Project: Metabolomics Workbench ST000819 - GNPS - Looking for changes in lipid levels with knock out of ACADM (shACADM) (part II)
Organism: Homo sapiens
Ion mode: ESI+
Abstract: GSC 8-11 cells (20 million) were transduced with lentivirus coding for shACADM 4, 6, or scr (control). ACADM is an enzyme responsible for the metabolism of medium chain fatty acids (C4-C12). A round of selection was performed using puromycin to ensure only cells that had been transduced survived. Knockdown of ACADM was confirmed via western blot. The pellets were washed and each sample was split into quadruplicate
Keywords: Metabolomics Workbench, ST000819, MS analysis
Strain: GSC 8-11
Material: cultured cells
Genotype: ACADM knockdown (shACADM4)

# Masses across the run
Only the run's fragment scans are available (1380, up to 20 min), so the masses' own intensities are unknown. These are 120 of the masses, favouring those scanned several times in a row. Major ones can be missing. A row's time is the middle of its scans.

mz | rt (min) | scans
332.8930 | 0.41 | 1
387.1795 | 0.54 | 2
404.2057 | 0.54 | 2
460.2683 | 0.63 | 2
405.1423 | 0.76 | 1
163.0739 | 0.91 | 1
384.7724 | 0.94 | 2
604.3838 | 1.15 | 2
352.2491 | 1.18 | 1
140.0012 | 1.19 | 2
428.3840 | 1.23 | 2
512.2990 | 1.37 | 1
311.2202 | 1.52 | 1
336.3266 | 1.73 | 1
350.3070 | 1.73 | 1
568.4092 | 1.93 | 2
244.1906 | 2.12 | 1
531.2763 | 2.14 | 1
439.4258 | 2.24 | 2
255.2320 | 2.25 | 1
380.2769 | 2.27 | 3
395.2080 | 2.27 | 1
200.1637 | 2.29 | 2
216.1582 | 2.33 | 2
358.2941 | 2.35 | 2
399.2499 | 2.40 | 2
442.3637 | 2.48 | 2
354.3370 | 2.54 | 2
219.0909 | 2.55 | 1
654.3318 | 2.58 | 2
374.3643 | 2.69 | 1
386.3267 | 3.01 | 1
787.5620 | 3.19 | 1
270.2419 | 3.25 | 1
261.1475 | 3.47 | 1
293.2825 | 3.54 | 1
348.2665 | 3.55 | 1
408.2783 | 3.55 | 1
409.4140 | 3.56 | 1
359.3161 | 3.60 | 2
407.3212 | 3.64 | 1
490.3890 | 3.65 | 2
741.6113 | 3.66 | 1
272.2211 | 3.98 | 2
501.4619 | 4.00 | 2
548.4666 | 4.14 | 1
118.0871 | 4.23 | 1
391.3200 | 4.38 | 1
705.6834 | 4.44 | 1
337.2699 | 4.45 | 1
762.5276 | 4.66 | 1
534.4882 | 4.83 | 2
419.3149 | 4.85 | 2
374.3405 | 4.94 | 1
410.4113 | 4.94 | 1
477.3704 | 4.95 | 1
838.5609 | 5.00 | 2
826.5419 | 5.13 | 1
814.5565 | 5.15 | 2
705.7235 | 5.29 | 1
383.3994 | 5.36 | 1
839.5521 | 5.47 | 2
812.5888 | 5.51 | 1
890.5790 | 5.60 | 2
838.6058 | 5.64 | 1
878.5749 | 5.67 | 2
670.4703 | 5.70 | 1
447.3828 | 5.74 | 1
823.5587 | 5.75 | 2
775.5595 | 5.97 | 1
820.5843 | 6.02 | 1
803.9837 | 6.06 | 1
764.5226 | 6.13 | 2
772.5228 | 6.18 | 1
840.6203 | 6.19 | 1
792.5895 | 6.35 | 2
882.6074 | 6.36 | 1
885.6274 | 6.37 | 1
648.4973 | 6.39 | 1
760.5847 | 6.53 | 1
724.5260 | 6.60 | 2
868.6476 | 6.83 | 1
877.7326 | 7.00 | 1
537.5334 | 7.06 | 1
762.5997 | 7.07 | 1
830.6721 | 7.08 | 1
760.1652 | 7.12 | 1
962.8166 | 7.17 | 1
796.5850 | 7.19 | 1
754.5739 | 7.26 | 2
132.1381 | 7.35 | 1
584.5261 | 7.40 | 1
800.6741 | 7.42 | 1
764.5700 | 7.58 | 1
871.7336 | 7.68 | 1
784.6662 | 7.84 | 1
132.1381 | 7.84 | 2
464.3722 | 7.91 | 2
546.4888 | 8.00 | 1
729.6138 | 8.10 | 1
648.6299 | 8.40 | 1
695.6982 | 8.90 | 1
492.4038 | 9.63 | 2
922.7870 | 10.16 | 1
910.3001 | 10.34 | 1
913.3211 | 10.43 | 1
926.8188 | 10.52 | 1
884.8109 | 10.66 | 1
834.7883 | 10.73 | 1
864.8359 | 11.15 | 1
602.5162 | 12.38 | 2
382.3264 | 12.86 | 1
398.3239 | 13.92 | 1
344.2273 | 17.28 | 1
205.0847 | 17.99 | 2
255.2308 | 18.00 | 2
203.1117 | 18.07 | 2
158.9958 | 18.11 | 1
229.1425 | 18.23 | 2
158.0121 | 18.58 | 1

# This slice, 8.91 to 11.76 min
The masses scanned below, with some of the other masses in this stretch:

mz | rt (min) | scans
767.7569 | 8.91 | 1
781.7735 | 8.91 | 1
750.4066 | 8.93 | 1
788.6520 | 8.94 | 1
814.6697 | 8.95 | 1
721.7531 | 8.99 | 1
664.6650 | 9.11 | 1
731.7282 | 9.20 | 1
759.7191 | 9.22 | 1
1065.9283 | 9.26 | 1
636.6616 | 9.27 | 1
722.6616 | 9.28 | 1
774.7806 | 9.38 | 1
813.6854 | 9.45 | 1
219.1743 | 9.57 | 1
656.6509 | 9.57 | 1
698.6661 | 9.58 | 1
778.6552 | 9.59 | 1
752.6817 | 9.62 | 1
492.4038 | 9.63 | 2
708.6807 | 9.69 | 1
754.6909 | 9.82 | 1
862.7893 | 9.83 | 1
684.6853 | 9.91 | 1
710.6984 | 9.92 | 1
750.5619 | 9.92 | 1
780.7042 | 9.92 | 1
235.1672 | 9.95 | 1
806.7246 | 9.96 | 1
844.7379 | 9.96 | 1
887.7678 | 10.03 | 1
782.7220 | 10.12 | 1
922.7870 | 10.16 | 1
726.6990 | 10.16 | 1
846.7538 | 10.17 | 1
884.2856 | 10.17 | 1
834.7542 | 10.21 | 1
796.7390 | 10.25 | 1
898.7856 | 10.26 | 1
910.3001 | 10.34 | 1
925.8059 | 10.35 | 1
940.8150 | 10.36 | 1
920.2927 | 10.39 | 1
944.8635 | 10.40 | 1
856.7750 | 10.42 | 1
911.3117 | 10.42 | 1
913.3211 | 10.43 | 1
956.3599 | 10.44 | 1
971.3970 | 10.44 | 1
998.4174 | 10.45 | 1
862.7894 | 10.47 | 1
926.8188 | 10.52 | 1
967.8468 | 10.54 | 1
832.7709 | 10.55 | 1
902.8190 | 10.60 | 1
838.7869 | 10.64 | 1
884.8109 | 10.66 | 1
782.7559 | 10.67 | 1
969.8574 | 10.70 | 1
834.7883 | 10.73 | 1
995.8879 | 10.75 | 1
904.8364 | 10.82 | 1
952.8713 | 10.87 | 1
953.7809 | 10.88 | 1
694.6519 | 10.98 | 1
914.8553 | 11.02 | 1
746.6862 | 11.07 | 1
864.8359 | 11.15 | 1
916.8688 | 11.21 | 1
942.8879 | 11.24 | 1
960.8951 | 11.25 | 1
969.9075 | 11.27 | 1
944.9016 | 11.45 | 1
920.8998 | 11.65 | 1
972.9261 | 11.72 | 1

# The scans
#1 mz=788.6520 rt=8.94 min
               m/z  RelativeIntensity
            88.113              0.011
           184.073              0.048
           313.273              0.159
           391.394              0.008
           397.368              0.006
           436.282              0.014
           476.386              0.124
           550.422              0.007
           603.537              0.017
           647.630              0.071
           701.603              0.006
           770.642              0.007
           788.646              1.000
Losses from the precursor: C2H8NO4P to 647.630. Fragments with one fitting formula: 88.113 C5H14N+.

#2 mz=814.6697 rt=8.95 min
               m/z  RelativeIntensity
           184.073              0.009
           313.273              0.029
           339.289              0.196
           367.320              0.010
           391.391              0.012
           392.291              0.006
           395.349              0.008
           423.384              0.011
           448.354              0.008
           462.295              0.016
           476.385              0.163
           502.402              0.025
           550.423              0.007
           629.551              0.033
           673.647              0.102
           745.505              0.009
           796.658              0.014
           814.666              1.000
A weak lead: PE O-42:2, C47H92NO7P, [M+H]+. Confidence 0.59.
Peaks:
814.666 = C47H93NO7P+ precursor
796.658 = C47H91NO6P+
673.647 = C45H85O3+
502.402 = C28H57NO4P+
476.385 = C26H55NO4P+
462.295 = C23H45NO6P+
448.354 = C24H51NO4P+
423.384 = C27H51O3+
367.320 = C23H43O3+
339.289 = C21H39O3+
313.273 = C19H37O3+
184.073 = C5H15NO4P+

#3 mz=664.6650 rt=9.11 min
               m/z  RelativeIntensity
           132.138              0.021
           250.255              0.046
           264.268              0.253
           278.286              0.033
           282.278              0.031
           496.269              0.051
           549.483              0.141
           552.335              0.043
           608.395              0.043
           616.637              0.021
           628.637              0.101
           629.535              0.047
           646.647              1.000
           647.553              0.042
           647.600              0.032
Likely formula C43H85NO3 ([M+H]+, ion C43H86NO3+). A better scan would help confirm this. Confidence 0.77.
Peaks:
646.647 = C43H84NO2+
628.637 = C43H82NO+
264.268 = C18H34N+

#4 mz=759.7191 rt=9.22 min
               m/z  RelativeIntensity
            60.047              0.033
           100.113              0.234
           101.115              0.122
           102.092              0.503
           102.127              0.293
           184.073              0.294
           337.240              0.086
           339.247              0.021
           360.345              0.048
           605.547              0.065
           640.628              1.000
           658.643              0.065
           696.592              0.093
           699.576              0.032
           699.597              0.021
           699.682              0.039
Fragments with one fitting formula: 102.127 C6H16N+, 102.092 C5H12NO+, 100.113 C6H14N+. Ranked ion formulas (unconfirmed): C45H95N2O6+ 0.16.

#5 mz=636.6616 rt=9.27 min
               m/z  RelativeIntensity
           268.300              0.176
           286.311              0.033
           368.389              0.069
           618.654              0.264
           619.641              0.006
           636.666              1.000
[M+H]+ of C42H85NO2; a weak lead is N-[(2S,3R)-3-hydroxyoctadecan-2-yl]tetracosanamide, CCCCCCCCCCCCCCCCCCCCCCCC(=O)NC(C)C(O)CCCCCCCCCCCCCCC or something close to it. Confidence 0.53.
Peaks:
636.666 = C42H86NO2+ precursor
618.654 = C42H84NO+
368.389 = C24H50NO+
286.311 = C18H40NO+
268.300 = C18H38N+

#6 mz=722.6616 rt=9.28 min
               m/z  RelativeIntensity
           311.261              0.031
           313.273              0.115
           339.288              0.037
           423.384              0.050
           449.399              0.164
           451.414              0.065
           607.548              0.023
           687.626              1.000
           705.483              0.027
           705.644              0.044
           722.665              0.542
Likely formula C45H84O5 ([M+NH4]+, ion C45H88NO5+). Confidence 0.94. Class: Glycerolipids.
Peaks:
722.665 = C45H88NO5+ precursor
687.626 = C45H83O4+
451.414 = C29H55O3+
449.399 = C29H53O3+
423.384 = C27H51O3+
313.273 = C19H37O3+

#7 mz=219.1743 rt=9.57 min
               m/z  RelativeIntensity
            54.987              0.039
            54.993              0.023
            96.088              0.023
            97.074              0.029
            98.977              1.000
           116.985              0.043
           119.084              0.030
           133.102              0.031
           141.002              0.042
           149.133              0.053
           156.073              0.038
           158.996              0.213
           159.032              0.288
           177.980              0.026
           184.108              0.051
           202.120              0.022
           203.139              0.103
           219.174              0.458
Best ion formula, uncertain: C15H23O+. This spectrum alone may not be enough to confirm it. Much of the strong signal is not assigned to this ion.

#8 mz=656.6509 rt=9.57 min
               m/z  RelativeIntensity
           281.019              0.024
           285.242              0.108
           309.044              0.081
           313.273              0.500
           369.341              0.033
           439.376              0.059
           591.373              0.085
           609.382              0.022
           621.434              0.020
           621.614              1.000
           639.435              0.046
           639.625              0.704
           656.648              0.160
Best ion formula, uncertain: C41H86NO4+.
Peaks:
656.648 = C41H86NO4+ precursor
639.625 = C41H83O4+
621.614 = C41H81O3+
313.273 = C19H37O3+
285.242 = C17H33O3+

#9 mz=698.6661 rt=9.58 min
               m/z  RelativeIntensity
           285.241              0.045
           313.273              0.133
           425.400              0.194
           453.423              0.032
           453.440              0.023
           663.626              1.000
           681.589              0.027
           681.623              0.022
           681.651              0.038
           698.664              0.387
Best ion formula, uncertain: C43H88NO5+.
Peaks:
698.664 = C43H88NO5+ precursor
663.626 = C43H83O4+
425.400 = C27H53O3+
313.273 = C19H37O3+

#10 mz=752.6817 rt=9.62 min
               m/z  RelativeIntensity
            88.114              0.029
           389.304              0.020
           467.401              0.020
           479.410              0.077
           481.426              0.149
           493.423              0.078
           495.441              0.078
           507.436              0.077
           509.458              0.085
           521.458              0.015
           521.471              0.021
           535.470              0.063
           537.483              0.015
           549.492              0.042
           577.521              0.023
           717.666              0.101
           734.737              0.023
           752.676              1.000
Composition C46H90NO6+; not identified further. Confidence 1.00.
Peaks:
752.676 = C46H90NO6+ precursor
717.666 = C46H87NO4+•
577.521 = C37H69O4+
535.470 = C34H63O4+
521.458 = C33H61O4+
509.458 = C32H61O4+
495.441 = C31H59O4+
493.423 = C31H57O4+
481.426 = C30H57O4+
479.410 = C30H55O4+
389.304 = C25H41O3+

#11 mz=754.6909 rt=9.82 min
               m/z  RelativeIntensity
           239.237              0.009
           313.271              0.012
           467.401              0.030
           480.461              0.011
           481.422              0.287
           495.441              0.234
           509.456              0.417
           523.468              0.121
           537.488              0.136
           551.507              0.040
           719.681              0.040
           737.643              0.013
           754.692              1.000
Level 3: TG 43:0 | C46H88O6 | [M+NH4]+.
Peaks:
754.692 = C46H92NO6+ precursor
551.507 = C35H67O4+
537.488 = C34H65O4+
509.456 = C32H61O4+
495.441 = C31H59O4+
481.422 = C30H57O4+

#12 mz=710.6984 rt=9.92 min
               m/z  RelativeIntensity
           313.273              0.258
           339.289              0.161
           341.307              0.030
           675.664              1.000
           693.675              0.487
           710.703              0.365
Losses from the precursor: H2O + NH3 to 675.664. Ranked ion formulas (unconfirmed): C45H92NO4+ 0.61. The first would be C45H88O4 as [M+NH4]+. If C45H92NO4+: assigned ions: 693.675 C45H89O4+, 675.664 C45H87O3+, 339.289 C21H39O3+, 313.273 C19H37O3+. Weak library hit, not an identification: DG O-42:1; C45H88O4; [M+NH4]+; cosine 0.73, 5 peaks.

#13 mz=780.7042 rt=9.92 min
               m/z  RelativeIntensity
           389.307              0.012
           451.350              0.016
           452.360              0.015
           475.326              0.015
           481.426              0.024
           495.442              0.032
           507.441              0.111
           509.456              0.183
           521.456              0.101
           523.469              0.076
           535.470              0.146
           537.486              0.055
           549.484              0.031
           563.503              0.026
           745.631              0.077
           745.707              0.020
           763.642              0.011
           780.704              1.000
[M+NH4]+ of TG 45:1, C48H90O6 (rule-based lipid annotation).
Peaks:
780.704 = C48H94NO6+ precursor
563.503 = C36H67O4+
549.484 = C35H65O4+
537.486 = C34H65O4+
535.470 = C34H63O4+
523.469 = C33H63O4+
521.456 = C33H61O4+
509.456 = C32H61O4+
507.441 = C32H59O4+
495.442 = C31H59O4+
481.426 = C30H57O4+
389.307 = C25H41O3+

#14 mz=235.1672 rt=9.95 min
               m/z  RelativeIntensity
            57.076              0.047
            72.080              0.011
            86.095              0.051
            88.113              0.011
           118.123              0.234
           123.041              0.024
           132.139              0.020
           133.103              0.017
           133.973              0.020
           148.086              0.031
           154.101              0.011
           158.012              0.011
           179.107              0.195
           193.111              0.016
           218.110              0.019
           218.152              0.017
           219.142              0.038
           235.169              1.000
Fragments with one fitting formula: 132.139 C7H18NO+.

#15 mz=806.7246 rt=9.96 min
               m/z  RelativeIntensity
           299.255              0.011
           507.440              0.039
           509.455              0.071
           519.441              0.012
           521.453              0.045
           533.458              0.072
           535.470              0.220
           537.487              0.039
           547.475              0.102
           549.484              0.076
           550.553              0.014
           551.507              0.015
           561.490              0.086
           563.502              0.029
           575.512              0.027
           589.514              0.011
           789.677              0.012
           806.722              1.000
[M+NH4]+ of TG 47:2, C50H92O6 (rule-based lipid annotation).
Peaks:
806.722 = C50H96NO6+ precursor
563.502 = C36H67O4+
561.490 = C36H65O4+
550.553 = C36H72NO2+
547.475 = C35H63O4+
537.487 = C34H65O4+
535.470 = C34H63O4+
533.458 = C34H61O4+
521.453 = C33H61O4+
519.441 = C33H59O4+
509.455 = C32H61O4+
507.440 = C32H59O4+

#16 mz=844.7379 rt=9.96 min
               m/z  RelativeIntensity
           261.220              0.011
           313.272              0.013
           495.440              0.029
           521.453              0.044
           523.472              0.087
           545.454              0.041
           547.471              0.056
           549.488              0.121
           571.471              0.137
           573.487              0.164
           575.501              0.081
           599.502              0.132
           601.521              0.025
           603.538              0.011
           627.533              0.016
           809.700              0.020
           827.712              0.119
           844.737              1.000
Lipid: TG 50:4 (C53H94O6, [M+NH4]+).
Peaks:
844.737 = C53H98NO6+ precursor
827.712 = C53H95O6+
809.700 = C53H93O5+
627.533 = C41H71O4+
603.538 = C39H71O4+
601.521 = C39H69O4+
599.502 = C39H67O4+
575.501 = C37H67O4+
573.487 = C37H65O4+
571.471 = C37H63O4+
549.488 = C35H65O4+
547.471 = C35H63O4+
545.454 = C35H61O4+
523.472 = C33H63O4+
521.453 = C33H61O4+
495.440 = C31H59O4+
313.272 = C19H37O3+
261.220 = C18H29O+

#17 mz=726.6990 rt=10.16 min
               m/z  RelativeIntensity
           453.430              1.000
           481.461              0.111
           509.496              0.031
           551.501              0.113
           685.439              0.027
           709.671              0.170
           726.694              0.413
Losses from the precursor: NH3 to 709.671. Ranked ion formulas (unconfirmed): C45H92NO5+ 0.84. The first would be C45H88O5 as [M+NH4]+. If C45H92NO5+: fragments: 709.671 C45H89O5+, 481.461 C31H61O3+, 453.430 C29H57O3+.

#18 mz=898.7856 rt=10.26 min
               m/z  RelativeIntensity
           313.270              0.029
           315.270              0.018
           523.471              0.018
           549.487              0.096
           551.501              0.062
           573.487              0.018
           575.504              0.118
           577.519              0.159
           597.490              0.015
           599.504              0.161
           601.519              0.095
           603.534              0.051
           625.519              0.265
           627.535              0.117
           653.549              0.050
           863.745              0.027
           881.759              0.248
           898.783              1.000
Lipid: TG 54:5 (C57H100O6, [M+NH4]+).
Peaks:
898.783 = C57H104NO6+ precursor
881.759 = C57H101O6+
863.745 = C57H99O5+
653.549 = C43H73O4+
627.535 = C41H71O4+
625.519 = C41H69O4+
603.534 = C39H71O4+
601.519 = C39H69O4+
599.504 = C39H67O4+
597.490 = C39H65O4+
577.519 = C37H69O4+
575.504 = C37H67O4+
573.487 = C37H65O4+
551.501 = C35H67O4+
549.487 = C35H65O4+
523.471 = C33H63O4+
315.270 = C22H35O+

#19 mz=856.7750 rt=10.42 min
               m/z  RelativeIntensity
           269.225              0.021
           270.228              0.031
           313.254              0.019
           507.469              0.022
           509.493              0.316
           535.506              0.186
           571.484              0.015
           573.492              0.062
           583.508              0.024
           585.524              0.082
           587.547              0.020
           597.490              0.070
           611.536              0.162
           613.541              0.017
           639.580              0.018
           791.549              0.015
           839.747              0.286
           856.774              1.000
Likely formula C55H98O5 ([M+NH4]+, ion C55H102NO5+). Confidence 0.94. Class: Glycerolipids.
Peaks:
856.774 = C55H102NO5+ precursor
839.747 = C55H99O5+
611.536 = C41H71O3+
585.524 = C39H69O3+
583.508 = C39H67O3+
535.506 = C35H67O3+
509.493 = C33H65O3+
313.254 = C22H33O+
269.225 = C20H29+

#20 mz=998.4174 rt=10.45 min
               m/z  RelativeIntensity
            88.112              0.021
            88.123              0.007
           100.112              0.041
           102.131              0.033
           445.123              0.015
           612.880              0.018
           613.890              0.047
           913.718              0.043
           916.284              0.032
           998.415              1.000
Fragments with one fitting formula: 100.112 C6H14N+, 88.112 C5H14N+.

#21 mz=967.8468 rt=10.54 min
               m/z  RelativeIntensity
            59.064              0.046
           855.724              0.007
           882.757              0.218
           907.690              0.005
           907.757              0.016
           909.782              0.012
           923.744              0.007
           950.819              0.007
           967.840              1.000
Best ion formula, uncertain: C61H111N2O6+. This ion alone may not settle the call. Confidence 0.58.
Peaks:
967.840 = C61H111N2O6+ precursor
882.757 = C56H100NO6+

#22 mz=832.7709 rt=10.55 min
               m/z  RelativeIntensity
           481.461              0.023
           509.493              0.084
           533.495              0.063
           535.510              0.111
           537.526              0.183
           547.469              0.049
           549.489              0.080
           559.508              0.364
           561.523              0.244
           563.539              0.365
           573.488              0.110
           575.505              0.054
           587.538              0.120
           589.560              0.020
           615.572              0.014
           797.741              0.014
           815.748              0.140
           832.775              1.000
Best ion formula, uncertain: C53H102NO5+.
Peaks:
832.775 = C53H102NO5+ precursor
815.748 = C53H99O5+
587.538 = C39H71O3+
575.505 = C37H67O4+
563.539 = C37H71O3+
561.523 = C37H69O3+
559.508 = C37H67O3+
549.489 = C35H65O4+
547.469 = C35H63O4+
537.526 = C35H69O3+
535.510 = C35H67O3+
533.495 = C35H65O3+
509.493 = C33H65O3+
481.461 = C31H61O3+

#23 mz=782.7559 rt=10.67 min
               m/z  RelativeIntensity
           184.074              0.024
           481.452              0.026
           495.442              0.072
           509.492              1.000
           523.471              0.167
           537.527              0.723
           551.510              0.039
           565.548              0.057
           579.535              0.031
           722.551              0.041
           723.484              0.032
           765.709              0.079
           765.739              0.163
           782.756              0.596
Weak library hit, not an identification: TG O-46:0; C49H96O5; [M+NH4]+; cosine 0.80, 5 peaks.

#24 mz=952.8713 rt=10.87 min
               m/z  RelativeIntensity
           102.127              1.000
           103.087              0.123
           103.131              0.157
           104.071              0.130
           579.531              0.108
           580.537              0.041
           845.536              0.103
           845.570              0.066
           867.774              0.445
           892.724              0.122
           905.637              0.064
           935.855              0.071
Fragments with one fitting formula: 104.071 C4H10NO2+, 103.087 C4H11N2O+, 102.127 C6H16N+.

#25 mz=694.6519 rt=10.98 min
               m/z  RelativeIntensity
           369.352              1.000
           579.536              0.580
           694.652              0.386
Best ion formula, uncertain: C47H84NO2+. Confidence 0.78. Class: Steroids and steroid derivatives.
Peaks:
694.652 = C47H84NO2+ precursor
579.536 = C40H69NO+•
369.352 = C27H45+

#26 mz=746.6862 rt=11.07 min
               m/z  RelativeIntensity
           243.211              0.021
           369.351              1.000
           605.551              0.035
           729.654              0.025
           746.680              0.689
Likely the lipid CE 24:4 (C51H84O2, [M+NH4]+). Confidence 0.74.
Peaks:
746.680 = C51H88NO2+ precursor
369.351 = C27H45+

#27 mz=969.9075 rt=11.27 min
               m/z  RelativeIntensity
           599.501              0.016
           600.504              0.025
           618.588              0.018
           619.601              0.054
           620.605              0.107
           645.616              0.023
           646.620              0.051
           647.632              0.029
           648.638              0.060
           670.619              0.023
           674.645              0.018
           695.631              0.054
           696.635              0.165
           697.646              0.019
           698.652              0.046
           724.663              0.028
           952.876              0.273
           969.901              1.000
Best ion formula, uncertain: C63H118NO5+.

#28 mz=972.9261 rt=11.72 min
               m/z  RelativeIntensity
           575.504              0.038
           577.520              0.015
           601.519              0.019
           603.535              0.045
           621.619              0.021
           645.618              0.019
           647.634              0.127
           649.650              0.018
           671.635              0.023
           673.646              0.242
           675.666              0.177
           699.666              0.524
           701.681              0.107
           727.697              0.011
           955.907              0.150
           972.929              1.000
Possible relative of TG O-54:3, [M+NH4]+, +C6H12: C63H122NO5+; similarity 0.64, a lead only.

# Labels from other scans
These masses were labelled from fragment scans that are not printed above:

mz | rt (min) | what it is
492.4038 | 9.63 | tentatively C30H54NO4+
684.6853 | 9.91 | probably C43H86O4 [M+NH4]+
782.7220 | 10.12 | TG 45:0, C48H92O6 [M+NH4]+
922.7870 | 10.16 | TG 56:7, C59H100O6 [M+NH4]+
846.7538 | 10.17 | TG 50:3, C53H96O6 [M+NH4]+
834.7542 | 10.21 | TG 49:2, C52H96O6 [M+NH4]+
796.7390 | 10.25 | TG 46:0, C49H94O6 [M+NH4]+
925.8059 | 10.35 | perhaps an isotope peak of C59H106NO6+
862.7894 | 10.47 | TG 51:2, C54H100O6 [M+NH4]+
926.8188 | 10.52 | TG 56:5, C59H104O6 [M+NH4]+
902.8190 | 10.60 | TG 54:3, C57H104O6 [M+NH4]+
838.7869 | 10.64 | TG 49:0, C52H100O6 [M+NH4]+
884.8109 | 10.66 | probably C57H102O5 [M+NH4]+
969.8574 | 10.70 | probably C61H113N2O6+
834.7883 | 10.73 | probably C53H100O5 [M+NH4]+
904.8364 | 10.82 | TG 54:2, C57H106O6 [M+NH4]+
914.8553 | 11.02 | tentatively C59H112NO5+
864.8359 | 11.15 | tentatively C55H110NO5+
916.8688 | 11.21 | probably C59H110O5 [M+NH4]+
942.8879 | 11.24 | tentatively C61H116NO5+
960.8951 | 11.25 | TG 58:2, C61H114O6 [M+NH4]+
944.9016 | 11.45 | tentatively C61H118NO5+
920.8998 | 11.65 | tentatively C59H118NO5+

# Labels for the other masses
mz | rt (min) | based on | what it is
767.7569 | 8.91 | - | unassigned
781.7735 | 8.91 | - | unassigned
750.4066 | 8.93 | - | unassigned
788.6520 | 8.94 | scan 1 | unassigned
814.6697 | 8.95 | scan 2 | tentatively PE O-42:2, C47H92NO7P [M+H]+
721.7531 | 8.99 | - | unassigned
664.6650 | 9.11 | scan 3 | probably C43H85NO3 [M+H]+
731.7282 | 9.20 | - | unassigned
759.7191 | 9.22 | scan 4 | unassigned
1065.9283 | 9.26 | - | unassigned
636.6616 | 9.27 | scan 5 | tentatively N-[(2S,3R)-3-hydroxyoctadecan-2-yl]tetracosanamide or an isomer, C42H85NO2 [M+H]+
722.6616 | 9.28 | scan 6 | probably C45H84O5 [M+NH4]+
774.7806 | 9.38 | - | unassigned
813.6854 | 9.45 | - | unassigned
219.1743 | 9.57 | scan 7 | tentatively C15H23O+ (the spectrum may be mixed)
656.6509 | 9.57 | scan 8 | tentatively C41H86NO4+
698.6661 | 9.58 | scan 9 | tentatively C43H88NO5+
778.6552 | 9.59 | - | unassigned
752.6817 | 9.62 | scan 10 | C46H90NO6+
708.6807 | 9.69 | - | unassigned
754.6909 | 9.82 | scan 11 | TG 43:0, C46H88O6 [M+NH4]+
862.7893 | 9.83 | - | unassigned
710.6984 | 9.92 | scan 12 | unassigned
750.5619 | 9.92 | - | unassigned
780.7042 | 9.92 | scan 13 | TG 45:1, C48H90O6 [M+NH4]+
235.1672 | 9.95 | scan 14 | unassigned
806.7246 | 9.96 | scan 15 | TG 47:2, C50H92O6 [M+NH4]+
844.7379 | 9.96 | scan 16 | TG 50:4, C53H94O6 [M+NH4]+
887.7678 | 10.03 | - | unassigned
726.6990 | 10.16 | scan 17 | unassigned
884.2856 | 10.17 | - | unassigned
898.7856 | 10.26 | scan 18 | TG 54:5, C57H100O6 [M+NH4]+
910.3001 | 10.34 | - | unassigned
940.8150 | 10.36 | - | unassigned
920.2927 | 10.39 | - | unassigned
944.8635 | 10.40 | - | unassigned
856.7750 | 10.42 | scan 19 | probably C55H98O5 [M+NH4]+
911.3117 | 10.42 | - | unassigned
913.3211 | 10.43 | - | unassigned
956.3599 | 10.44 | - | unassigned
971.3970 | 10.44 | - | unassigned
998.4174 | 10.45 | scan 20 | unassigned
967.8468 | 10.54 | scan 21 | tentatively C61H111N2O6+
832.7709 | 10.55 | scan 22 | tentatively C53H102NO5+
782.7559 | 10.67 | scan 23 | unassigned
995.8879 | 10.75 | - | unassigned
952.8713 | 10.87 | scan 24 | unassigned
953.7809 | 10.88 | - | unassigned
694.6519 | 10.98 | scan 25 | tentatively C47H84NO2+
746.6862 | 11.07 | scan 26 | likely CE 24:4, C51H84O2 [M+NH4]+
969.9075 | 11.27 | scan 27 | perhaps an isotope peak of C63H118NO5+
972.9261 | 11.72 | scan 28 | unassigned